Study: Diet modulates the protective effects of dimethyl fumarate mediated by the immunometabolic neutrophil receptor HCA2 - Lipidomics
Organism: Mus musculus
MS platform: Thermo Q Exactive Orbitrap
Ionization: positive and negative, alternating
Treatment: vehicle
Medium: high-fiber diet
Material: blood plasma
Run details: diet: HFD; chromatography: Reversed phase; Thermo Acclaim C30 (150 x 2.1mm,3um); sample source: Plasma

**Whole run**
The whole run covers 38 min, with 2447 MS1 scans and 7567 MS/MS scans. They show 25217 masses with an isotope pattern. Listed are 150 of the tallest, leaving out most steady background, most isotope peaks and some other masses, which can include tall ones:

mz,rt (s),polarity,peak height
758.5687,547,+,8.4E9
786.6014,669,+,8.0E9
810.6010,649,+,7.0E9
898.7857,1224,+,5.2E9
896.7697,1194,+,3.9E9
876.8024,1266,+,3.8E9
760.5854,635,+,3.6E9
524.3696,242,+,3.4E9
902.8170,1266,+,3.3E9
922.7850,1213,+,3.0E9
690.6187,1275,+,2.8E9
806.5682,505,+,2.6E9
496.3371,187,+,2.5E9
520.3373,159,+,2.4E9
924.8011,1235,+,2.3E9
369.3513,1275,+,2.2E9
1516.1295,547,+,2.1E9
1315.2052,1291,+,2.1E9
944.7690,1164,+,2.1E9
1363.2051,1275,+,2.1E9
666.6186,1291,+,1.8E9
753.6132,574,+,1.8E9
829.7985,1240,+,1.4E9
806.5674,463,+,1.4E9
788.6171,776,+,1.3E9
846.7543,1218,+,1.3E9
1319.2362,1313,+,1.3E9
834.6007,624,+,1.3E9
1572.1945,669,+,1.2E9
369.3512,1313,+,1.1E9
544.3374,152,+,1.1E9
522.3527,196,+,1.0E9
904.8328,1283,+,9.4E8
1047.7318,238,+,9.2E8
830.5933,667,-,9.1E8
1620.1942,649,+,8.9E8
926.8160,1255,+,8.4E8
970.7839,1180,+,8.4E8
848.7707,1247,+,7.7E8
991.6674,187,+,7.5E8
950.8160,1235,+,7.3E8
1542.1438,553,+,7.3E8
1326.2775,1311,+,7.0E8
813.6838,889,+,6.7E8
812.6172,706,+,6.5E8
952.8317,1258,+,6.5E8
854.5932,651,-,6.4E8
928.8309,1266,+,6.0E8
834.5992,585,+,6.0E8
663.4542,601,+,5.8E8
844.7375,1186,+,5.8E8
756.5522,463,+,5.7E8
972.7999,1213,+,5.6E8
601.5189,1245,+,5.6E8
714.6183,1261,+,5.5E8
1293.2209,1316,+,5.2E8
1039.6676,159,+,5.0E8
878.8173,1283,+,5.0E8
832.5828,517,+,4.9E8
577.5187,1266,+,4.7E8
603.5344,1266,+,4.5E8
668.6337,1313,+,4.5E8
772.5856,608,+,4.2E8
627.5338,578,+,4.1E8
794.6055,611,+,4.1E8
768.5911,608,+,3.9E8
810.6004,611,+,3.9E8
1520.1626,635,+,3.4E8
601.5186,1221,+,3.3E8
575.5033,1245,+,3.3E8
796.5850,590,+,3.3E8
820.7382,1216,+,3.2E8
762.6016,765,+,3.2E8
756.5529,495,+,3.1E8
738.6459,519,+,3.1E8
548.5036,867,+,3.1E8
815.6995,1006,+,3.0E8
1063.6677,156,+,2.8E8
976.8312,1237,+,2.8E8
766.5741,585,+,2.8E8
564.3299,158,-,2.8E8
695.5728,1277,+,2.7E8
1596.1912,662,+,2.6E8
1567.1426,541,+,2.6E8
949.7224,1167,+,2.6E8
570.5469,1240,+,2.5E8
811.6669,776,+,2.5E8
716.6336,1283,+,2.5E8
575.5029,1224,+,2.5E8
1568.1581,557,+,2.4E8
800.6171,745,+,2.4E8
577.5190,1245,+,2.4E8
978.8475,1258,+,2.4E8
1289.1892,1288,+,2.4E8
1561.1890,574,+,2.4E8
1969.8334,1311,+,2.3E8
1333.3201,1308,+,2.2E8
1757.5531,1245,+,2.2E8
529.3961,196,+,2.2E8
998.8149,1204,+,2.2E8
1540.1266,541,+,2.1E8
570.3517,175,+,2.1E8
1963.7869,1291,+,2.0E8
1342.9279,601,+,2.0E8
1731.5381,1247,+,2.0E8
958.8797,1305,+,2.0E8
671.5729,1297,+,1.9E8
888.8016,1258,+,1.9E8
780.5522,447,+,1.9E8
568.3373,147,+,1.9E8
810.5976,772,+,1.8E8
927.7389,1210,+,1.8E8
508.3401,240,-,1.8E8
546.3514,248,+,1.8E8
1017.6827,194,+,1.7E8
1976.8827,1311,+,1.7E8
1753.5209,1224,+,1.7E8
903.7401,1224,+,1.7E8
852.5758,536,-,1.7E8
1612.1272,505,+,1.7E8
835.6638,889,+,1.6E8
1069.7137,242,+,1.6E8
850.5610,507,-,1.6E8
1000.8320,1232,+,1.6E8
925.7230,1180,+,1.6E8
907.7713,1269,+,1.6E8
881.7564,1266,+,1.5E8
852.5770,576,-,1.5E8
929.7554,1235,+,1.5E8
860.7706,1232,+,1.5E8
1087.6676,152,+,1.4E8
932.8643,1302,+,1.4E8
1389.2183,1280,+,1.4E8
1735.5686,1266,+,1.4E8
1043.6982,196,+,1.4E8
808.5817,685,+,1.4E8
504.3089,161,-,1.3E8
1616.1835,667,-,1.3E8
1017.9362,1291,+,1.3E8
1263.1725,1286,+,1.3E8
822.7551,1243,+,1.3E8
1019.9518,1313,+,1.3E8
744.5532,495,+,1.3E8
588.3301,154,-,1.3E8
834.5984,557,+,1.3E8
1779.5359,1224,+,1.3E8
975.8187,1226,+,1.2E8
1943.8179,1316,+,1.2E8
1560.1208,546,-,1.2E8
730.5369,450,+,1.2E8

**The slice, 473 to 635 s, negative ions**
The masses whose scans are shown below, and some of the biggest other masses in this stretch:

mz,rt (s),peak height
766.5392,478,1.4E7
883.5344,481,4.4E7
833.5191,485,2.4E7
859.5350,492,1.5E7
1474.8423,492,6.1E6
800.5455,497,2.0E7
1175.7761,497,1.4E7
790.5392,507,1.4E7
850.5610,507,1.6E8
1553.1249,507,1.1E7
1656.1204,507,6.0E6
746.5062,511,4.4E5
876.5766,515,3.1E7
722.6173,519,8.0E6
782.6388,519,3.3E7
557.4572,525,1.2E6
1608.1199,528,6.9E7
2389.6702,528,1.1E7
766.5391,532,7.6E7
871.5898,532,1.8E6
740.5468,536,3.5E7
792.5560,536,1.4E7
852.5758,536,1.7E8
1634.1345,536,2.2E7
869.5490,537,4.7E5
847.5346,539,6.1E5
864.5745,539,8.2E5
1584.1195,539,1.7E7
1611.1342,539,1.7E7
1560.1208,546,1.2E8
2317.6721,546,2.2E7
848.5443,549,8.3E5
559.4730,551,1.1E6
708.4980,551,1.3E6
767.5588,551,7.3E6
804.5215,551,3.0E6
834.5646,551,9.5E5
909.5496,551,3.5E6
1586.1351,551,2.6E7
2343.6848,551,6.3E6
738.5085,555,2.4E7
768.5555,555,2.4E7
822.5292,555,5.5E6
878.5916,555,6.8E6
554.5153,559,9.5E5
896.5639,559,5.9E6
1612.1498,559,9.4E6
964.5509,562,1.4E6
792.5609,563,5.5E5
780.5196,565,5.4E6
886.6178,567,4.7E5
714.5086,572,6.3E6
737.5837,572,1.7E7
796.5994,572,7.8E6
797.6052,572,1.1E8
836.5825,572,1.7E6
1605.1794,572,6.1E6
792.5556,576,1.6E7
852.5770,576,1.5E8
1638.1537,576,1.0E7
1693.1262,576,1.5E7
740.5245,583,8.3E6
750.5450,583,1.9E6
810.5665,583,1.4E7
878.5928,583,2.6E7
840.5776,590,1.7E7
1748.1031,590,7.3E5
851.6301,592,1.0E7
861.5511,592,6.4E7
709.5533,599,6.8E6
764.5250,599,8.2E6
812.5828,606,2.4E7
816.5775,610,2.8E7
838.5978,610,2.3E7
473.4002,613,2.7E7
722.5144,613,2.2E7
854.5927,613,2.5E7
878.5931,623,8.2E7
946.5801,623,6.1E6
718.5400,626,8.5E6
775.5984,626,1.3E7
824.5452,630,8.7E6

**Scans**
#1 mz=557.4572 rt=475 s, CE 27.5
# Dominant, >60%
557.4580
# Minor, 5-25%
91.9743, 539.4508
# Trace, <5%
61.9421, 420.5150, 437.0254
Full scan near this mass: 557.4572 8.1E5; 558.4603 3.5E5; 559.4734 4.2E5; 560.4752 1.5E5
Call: Best ion formula, uncertain: C36H61O4-.

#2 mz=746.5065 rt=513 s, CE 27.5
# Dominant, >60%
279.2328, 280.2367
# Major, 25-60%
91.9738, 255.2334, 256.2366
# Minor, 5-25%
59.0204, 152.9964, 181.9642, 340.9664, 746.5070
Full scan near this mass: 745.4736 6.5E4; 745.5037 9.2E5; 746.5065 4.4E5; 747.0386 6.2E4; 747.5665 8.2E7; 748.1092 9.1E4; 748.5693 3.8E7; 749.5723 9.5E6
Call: Best ion formula, uncertain: C40H74O10P-. What was isolated is the M+1 isotope of that ion.

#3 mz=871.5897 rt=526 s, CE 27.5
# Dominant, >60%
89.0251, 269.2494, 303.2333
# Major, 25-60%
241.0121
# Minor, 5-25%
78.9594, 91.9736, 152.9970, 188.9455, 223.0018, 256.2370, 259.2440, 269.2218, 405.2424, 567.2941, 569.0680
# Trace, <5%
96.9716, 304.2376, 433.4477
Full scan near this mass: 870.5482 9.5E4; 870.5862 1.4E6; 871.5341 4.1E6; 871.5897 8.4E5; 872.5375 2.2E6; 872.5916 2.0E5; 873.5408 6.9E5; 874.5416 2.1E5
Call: Best ion formula, uncertain: C48H85N2NaO8P-. This ion alone may not settle the call. (p = 0.62) The spectrum may be mixed.
Peak assignments:
  m/z 269.2494 C17H33O2-
  m/z 269.2218 C13H30N2NaO2-
  m/z 259.2440 C19H31-
  m/z 78.9594 O3P-

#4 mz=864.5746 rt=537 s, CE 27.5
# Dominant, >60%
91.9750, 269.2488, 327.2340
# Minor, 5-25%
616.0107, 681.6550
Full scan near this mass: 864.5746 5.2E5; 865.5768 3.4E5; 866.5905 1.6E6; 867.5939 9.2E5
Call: Best ion formula, uncertain: C48H83NO10P-.
Peak assignments:
  m/z 269.2488 C17H33O2-

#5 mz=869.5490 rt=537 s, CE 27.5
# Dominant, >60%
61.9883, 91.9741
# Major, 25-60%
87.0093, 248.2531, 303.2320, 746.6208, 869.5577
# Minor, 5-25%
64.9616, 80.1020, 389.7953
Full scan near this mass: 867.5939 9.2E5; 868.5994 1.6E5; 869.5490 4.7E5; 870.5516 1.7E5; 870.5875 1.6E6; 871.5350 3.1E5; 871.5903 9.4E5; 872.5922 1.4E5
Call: Best ion formula, uncertain: C47H82O12P-. A better scan would help confirm this.

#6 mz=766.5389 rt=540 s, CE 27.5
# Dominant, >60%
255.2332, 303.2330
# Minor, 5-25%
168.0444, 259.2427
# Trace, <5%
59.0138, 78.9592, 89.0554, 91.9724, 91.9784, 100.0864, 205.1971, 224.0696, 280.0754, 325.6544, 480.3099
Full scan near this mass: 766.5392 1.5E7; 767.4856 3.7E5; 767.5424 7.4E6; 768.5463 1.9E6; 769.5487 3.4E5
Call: Ion C43H77NO8P-, likely [M-H]- of C43H78NO8P; structure open. (p = 1.00). Likely class: Glycerophospholipids.
Structure candidates for C43H78NO8P [M-H]-, most likely first:
  CCCCCC=CCC=CCC=CCC=CCCCC(=O)OC(COC(=O)CCCCCCCCCCCCCCC)COP(=O)(O)OCCN(C)C, p=0.17
  CCC=CCC=CCC=CCC=CCCCCCCC(=O)OCC(COP(=O)(O)OCCN(C)C)OC(=O)CCCCCCCCCCCCCCC, p=0.06
  something else, p=0.77
Peak assignments:
  m/z 480.3099 C23H47NO7P-
  m/z 303.2330 C20H31O2-
  m/z 259.2427 C19H31-
  m/z 255.2332 C16H31O2-
  m/z 224.0696 C7H15NO5P-
  m/z 168.0444 C4H11NO4P-

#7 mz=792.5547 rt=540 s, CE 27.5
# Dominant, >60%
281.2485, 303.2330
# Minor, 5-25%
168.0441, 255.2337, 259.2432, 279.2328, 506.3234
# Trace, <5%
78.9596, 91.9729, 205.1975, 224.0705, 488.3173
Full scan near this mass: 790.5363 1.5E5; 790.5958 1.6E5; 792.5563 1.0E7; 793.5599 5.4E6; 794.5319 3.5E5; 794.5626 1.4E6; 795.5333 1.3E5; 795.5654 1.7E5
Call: Ion C45H79NO8P-, likely [M-H]- of C45H80NO8P; structure open. (p = 0.99).
Structure candidates for C45H80NO8P [M-H]-, most likely first:
  PE-NMe2(18:1(9Z)/20:4(5Z,8Z,11Z,14Z)), CCCCCC=CCC=CCC=CCC=CCCCC(=O)OC(COC(=O)CCCCCCCC=CCCCCCCCC)COP(=O)(O)OCCN(C)C, p=0.24
  PE-NMe2(20:4(5Z,8Z,11Z,14Z)/18:1(9Z)), CCCCCC=CCC=CCC=CCC=CCCCC(=O)OCC(COP(=O)(O)OCCN(C)C)OC(=O)CCCCCCCC=CCCCCCCCC, p=0.14
  something else, p=0.62
Peak assignments:
  m/z 506.3234 C25H49NO7P-
  m/z 303.2330 C20H31O2-
  m/z 281.2485 C18H33O2-
  m/z 279.2328 C18H31O2-
  m/z 259.2432 C19H31-
  m/z 255.2337 C16H31O2-
  m/z 224.0705 C7H15NO5P-
  m/z 168.0441 C4H11NO4P-

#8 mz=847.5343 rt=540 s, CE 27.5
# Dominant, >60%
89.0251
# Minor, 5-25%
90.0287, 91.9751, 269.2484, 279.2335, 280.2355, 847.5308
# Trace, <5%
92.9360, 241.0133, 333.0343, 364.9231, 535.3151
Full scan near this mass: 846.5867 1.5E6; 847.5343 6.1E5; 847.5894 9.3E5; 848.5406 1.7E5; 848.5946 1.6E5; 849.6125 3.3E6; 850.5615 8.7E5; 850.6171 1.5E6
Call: Best ion formula, uncertain: C44H80O13P-. (p = 0.66) The spectrum may be mixed.
Peak assignments:
  m/z 847.5308 C44H80O13P- precursor
  m/z 279.2335 C18H31O2-
  m/z 269.2484 C17H33O2-
  m/z 89.0251 C3H5O3-

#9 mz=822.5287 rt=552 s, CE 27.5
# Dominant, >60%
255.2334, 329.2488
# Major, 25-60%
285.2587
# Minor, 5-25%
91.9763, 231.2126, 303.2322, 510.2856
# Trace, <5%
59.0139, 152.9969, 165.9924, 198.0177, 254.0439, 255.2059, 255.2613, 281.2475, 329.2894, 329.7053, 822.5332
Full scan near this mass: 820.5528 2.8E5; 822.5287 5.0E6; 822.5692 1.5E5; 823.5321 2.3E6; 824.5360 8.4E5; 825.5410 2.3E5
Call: Ion C45H77NO10P-, likely [M-H]- of C45H78NO10P; structure open. (p = 0.88).
Peak assignments:
  m/z 822.5332 C45H77NO10P- precursor
  m/z 510.2856 C23H45NO9P-
  m/z 329.2488 C22H33O2-
  m/z 303.2322 C20H31O2-
  m/z 285.2587 C21H33-
  m/z 255.2334 C16H31O2-
  m/z 231.2126 C17H27-
  m/z 198.0177 C4H9NO6P-

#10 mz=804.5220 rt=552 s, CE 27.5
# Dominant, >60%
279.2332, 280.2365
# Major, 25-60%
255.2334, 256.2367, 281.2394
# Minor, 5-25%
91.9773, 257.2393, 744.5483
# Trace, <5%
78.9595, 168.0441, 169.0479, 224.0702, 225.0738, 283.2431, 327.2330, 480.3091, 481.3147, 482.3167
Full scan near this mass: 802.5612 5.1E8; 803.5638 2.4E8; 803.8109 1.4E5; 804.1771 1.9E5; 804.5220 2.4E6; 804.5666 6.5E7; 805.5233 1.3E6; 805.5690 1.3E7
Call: Best ion formula, uncertain: C45H75NO9P-. This ion alone may not settle the call. (p = 0.75) The spectrum may be mixed.
Peak assignments:
  m/z 279.2332 C18H31O2-
  m/z 255.2334 C16H31O2-

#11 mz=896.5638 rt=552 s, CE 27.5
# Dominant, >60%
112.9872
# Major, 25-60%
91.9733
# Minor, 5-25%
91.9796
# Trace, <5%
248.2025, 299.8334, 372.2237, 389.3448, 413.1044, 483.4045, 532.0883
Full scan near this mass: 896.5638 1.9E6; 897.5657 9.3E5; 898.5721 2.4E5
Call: Best ion formula, uncertain: C48H83NO12P-. This ion alone may not settle the call.

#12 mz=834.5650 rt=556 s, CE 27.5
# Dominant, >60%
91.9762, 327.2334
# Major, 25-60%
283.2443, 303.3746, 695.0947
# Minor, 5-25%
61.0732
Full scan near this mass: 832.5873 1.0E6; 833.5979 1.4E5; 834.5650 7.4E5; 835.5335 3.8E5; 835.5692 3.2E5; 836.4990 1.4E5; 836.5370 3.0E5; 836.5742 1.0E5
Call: Tentatively the lipid PC O-38:7 (C46H80NO7P, [M+HCOO]-). (p = 0.51).
Peak assignments:
  m/z 283.2443 C21H31-

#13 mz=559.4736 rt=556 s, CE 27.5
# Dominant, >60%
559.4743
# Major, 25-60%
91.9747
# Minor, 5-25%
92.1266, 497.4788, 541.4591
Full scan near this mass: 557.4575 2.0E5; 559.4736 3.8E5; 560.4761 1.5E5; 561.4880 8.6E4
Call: The ion is C36H63O4-. A better scan would help confirm this.

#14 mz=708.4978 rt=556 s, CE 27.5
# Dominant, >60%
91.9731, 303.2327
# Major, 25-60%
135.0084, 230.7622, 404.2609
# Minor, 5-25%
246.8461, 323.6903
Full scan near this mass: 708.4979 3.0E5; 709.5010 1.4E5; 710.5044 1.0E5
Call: Best ion formula, uncertain: C40H71NO7P-. (p = 0.80).
Peak assignments:
  m/z 404.2609 C20H39NO5P-
  m/z 303.2327 C20H31O2-

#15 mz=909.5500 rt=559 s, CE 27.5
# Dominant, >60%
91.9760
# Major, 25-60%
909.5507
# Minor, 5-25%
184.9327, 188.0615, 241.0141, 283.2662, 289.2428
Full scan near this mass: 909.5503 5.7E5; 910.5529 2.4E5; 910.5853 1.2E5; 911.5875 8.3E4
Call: Tentatively the lipid PI 40:6 (C49H83O13P, [M-H]-). (p = 0.67).
Peak assignments:
  m/z 909.5507 C49H82O13P- precursor
  m/z 283.2662 C18H35O2-

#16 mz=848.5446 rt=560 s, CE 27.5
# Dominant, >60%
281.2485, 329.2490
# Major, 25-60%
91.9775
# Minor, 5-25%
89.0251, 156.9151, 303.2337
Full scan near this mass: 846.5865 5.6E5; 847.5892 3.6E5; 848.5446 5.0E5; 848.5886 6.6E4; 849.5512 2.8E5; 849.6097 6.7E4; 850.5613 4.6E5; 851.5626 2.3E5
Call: Tentatively the lipid PC 38:7 (C46H78NO8P, [M+HCOO]-). (p = 0.62).
Peak assignments:
  m/z 329.2490 C22H33O2-
  m/z 303.2337 C20H31O2-
  m/z 281.2485 C18H33O2-
  m/z 89.0251 C3H5O3-

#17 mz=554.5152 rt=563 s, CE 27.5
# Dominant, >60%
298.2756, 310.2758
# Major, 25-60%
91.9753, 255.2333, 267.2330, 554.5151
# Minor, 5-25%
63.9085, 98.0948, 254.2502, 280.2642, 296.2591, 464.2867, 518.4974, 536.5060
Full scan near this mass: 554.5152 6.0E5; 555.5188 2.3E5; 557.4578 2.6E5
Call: Tentatively the lipid Cer 34:0;O3 (C34H69NO4, [M-H]-). (p = 0.61).
Peak assignments:
  m/z 554.5151 C34H68NO4- precursor
  m/z 536.5060 C34H66NO3- (H2O lost)
  m/z 518.4974 C34H64NO2- (2 H2O lost)
  m/z 310.2758 C19H36NO2-
  m/z 298.2756 C18H36NO2-
  m/z 296.2591 C18H34NO2-
  m/z 280.2642 C18H34NO-
  m/z 267.2330 C17H31O2-
  m/z 255.2333 C16H31O2-
  m/z 254.2502 C16H32NO-

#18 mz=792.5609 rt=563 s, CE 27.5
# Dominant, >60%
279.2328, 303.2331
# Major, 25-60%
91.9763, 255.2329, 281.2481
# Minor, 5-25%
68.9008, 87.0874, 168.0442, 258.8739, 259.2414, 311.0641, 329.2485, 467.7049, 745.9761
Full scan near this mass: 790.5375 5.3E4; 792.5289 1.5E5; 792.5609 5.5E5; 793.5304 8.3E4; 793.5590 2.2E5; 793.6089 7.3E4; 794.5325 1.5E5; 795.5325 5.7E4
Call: Tentatively PE-NMe2(20:4(8Z,11Z,14Z,17Z)/18:1(11Z)), CCC=CCC=CCC=CCC=CCCCCCCC(=O)OCC(COP(=O)(O)OCCN(C)C)OC(=O)CCCCCCCCCC=CCCCCCC or a related isomer (C45H80NO8P, [M-H]-). (p = 0.52).
Structure candidates for C45H80NO8P [M-H]-, most likely first:
  PE-NMe2(20:4(8Z,11Z,14Z,17Z)/18:1(11Z)), CCC=CCC=CCC=CCC=CCCCCCCC(=O)OCC(COP(=O)(O)OCCN(C)C)OC(=O)CCCCCCCCCC=CCCCCCC, p=0.10
  PE-NMe2(18:1(11Z)/20:4(8Z,11Z,14Z,17Z)), CCC=CCC=CCC=CCC=CCCCCCCC(=O)OC(COC(=O)CCCCCCCCCC=CCCCCCC)COP(=O)(O)OCCN(C)C, p=0.08
  something else, p=0.82
Peak assignments:
  m/z 329.2485 C22H33O2-
  m/z 303.2331 C20H31O2-
  m/z 281.2481 C18H33O2-
  m/z 279.2328 C18H31O2-
  m/z 255.2329 C16H31O2-
  m/z 168.0442 C4H11NO4P-

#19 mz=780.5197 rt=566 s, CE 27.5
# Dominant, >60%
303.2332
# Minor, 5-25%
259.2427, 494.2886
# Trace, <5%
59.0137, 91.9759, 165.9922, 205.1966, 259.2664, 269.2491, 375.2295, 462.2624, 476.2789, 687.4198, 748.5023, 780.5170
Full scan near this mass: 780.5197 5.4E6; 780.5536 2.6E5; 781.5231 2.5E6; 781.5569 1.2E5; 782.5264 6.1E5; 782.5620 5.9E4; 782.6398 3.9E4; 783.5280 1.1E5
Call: Best ion formula, uncertain: C43H75NO9P-. (p = 0.66).
Structure candidates for C43H76NO9P [M-H]-, most likely first:
  CCCCCC=CCC=CCC=CCC=CCCCC(=O)OC(COC(C)=O)COP(=O)(O)OCCNC(=O)CCCCCCCCCCCCCCC, p=0.21
  CCCCCC=CCC=CCC=CCC=CCCCC(=O)OCC(COP(=O)(O)OCCNC(=O)CCCCCCCCCCCCCCC)OC(C)=O, p=0.08
  something else, p=0.71
Peak assignments:
  m/z 780.5170 C43H75NO9P- precursor
  m/z 494.2886 C23H45NO8P-
  m/z 303.2332 C20H31O2-
  m/z 259.2427 C19H31-

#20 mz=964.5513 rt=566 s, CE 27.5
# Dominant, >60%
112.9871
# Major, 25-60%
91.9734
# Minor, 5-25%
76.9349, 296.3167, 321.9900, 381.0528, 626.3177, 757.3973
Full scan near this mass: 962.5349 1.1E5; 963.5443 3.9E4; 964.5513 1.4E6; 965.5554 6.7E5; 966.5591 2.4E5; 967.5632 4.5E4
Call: Best ion formula, uncertain: C49H82F3NO12P-. This ion alone may not settle the call. (p = 0.69).
Peak assignments:
  m/z 112.9871 C2F3O2-

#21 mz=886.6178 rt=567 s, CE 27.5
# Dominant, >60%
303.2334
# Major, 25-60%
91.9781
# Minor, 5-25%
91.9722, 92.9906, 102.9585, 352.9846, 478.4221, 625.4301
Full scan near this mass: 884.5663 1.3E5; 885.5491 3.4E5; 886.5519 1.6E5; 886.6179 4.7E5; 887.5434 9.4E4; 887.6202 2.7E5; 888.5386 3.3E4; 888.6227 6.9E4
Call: Tentatively the lipid PS O-40:3 (C46H86NO9P, [M+CH3COO]-). (p = 0.59).
Peak assignments:
  m/z 303.2334 C20H31O2-
  m/z 102.9585 C2O3P-

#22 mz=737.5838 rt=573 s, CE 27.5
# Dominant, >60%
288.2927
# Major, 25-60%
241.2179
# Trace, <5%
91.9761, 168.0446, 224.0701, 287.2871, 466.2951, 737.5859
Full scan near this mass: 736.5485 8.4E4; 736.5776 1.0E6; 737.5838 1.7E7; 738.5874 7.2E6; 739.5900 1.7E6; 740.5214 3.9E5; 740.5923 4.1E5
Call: Formula candidates: C39H82N2O8P-, score 0.33. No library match.

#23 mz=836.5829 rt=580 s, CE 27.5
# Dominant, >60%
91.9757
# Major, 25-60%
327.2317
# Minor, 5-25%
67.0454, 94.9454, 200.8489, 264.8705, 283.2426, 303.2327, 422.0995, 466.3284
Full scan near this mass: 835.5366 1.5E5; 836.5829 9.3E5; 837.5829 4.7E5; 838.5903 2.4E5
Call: Probably PC O-38:6, C46H82NO7P, as [M+HCOO]-. A better scan would help confirm this. (p = 0.70).
Peak assignments:
  m/z 466.3284 C23H49NO6P-
  m/z 303.2327 C20H31O2-
  m/z 283.2426 C21H31-

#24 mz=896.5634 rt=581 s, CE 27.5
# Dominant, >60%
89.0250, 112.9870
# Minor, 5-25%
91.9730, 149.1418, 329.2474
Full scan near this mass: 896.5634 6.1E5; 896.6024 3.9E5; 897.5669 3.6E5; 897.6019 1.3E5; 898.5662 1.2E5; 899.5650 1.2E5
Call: Best ion formula, uncertain: C48H83NO12P-. This ion alone may not settle the call.

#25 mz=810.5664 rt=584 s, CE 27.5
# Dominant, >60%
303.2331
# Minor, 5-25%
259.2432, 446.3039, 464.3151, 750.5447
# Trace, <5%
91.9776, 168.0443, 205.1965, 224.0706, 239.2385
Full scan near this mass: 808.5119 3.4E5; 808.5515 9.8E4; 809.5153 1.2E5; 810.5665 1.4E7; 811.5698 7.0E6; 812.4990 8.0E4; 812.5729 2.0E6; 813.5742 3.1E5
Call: Tentatively the lipid PC O-36:5 (C44H80NO7P, [M+HCOO]-). (p = 0.54).
Peak assignments:
  m/z 750.5447 C43H77NO7P- (C2H4O2 lost)
  m/z 464.3151 C23H47NO6P-
  m/z 446.3039 C23H45NO5P-
  m/z 303.2331 C20H31O2-
  m/z 259.2432 C19H31-

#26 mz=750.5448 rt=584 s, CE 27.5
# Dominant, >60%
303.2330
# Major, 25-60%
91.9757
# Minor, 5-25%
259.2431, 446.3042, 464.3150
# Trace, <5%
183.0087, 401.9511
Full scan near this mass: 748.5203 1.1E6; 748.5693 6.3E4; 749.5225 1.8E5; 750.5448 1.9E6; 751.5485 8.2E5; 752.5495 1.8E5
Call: Ion C43H77NO7P-, likely [M-H]- of C43H78NO7P; structure open. (p = 0.83).
Peak assignments:
  m/z 464.3150 C23H47NO6P-
  m/z 446.3042 C23H45NO5P-
  m/z 303.2330 C20H31O2-
  m/z 259.2431 C19H31-

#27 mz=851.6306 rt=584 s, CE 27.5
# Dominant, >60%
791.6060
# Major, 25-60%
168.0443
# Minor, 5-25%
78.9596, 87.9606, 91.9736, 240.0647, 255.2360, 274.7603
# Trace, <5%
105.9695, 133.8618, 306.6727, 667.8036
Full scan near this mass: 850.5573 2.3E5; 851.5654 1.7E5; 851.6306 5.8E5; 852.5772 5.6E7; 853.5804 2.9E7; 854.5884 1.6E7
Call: Tentatively the lipid SM 42:5;O2 (C47H87N2O6P, [M+HCOO]-). (p = 0.63).
Peak assignments:
  m/z 791.6060 C46H84N2O6P- (C2H4O2 lost)
  m/z 240.0647 C7H15NO6P-
  m/z 168.0443 C4H11NO4P-
  m/z 105.9695 CHNO3P-
  m/z 78.9596 O3P-

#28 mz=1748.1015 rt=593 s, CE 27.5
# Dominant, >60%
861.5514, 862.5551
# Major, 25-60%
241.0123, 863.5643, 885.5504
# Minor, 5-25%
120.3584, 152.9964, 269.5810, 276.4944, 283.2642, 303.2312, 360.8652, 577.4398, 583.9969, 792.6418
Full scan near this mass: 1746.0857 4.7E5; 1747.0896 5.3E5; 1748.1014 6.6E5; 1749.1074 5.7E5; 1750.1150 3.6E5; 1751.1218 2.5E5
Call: Best ion formula, uncertain: C92H165O26P2-. This ion alone may not settle the call. Much of the strong signal is not assigned to this ion.

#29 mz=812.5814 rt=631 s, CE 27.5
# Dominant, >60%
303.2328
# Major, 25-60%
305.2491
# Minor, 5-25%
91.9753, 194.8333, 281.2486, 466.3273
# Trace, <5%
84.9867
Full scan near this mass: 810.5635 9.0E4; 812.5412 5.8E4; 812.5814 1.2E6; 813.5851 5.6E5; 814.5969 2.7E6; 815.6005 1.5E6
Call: Tentatively the lipid PC O-36:4 (C44H82NO7P, [M+HCOO]-). (p = 0.53).
Peak assignments:
  m/z 305.2491 C20H33O2-
  m/z 303.2328 C20H31O2-
  m/z 281.2486 C18H33O2-

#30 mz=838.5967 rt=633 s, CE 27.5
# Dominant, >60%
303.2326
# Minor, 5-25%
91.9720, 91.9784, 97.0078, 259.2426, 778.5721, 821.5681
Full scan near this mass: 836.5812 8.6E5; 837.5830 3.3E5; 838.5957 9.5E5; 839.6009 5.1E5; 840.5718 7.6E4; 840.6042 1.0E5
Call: Ion C47H85NO9P-, likely [M+HCOO]- of C46H84NO7P; structure open. (p = 0.71).
Peak assignments:
  m/z 821.5681 C47H82O9P- (NH3 lost)
  m/z 303.2326 C20H31O2-
  m/z 259.2426 C19H31-

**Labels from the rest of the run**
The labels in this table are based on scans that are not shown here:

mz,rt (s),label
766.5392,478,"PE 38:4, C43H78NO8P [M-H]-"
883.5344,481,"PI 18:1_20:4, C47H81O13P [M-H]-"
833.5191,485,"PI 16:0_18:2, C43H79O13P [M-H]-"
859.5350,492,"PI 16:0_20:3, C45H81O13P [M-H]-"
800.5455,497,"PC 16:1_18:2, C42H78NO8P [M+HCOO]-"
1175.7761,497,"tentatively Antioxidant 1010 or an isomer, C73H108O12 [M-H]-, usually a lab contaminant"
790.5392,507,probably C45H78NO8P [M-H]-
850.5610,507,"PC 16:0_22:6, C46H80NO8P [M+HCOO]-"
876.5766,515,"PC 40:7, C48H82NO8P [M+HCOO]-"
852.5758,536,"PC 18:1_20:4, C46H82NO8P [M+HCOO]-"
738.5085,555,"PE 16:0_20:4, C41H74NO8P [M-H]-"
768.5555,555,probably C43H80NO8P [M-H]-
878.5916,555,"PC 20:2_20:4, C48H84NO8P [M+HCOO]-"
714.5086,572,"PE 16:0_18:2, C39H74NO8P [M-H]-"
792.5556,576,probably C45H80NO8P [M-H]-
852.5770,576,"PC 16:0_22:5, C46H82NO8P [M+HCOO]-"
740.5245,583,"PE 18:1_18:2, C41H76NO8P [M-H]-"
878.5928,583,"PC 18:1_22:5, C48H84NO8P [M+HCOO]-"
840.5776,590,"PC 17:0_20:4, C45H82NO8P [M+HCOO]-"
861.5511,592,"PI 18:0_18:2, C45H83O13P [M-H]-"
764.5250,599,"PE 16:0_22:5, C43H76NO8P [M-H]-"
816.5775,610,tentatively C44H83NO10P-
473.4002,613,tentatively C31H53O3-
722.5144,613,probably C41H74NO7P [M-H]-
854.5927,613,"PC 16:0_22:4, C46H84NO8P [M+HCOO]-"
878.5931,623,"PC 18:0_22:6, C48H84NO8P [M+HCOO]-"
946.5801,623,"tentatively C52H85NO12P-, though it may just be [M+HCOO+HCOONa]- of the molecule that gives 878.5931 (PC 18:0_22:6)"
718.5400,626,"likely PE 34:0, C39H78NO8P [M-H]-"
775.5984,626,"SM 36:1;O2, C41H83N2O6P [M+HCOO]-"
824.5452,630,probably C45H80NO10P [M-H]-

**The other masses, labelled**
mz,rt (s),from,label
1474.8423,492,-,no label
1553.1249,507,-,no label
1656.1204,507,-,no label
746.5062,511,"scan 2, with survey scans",probably an isotope peak of 745.5034
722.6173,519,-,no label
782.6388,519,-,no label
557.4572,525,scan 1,tentatively C36H61O4-
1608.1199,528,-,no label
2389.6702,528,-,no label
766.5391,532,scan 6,probably C43H78NO8P [M-H]-
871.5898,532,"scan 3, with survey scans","probably an isotope peak of 870.5866, and not the ion that its scan alone suggests"
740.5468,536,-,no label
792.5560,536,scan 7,probably C45H80NO8P [M-H]-
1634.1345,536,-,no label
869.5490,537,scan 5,tentatively C47H82O12P-
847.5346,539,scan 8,tentatively C44H80O13P- (the spectrum may be mixed)
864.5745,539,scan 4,tentatively C48H83NO10P-
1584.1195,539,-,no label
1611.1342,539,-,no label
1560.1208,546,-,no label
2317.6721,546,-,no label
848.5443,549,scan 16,"tentatively PC 38:7, C46H78NO8P [M+HCOO]-"
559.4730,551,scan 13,probably C36H63O4-
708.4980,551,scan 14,tentatively C40H71NO7P-
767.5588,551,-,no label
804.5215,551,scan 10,tentatively C45H75NO9P- (the spectrum may be mixed)
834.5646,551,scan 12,"tentatively PC O-38:7, C46H80NO7P [M+HCOO]-"
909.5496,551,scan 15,"tentatively PI 40:6, C49H83O13P [M-H]-"
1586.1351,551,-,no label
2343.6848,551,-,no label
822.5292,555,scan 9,probably C45H78NO10P [M-H]-
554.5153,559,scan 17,"tentatively Cer 34:0;O3, C34H69NO4 [M-H]-"
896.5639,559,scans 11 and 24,tentatively C48H83NO12P-
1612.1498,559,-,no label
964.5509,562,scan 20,tentatively C49H82F3NO12P-
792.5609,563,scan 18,"tentatively PE-NMe2(20:4(8Z,11Z,14Z,17Z)/18:1(11Z)) or an isomer, C45H80NO8P [M-H]-"
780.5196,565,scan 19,tentatively C43H75NO9P-
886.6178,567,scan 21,"tentatively PS O-40:3, C46H86NO9P [M+CH3COO]-"
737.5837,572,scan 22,no label
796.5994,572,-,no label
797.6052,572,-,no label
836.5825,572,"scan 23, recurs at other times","likely PC O-38:6, C46H82NO7P [M+HCOO]- (perhaps background, or a peak's tail)"
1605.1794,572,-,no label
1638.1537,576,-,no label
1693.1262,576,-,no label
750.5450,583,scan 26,probably C43H78NO7P [M-H]-
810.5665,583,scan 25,"tentatively PC O-36:5, C44H80NO7P [M+HCOO]-"
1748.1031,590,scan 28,tentatively C92H165O26P2- (the spectrum may be mixed)
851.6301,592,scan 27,"tentatively SM 42:5;O2, C47H87N2O6P [M+HCOO]-"
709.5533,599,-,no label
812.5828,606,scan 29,"tentatively PC O-36:4, C44H82NO7P [M+HCOO]-"
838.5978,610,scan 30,probably C46H84NO7P [M+HCOO]-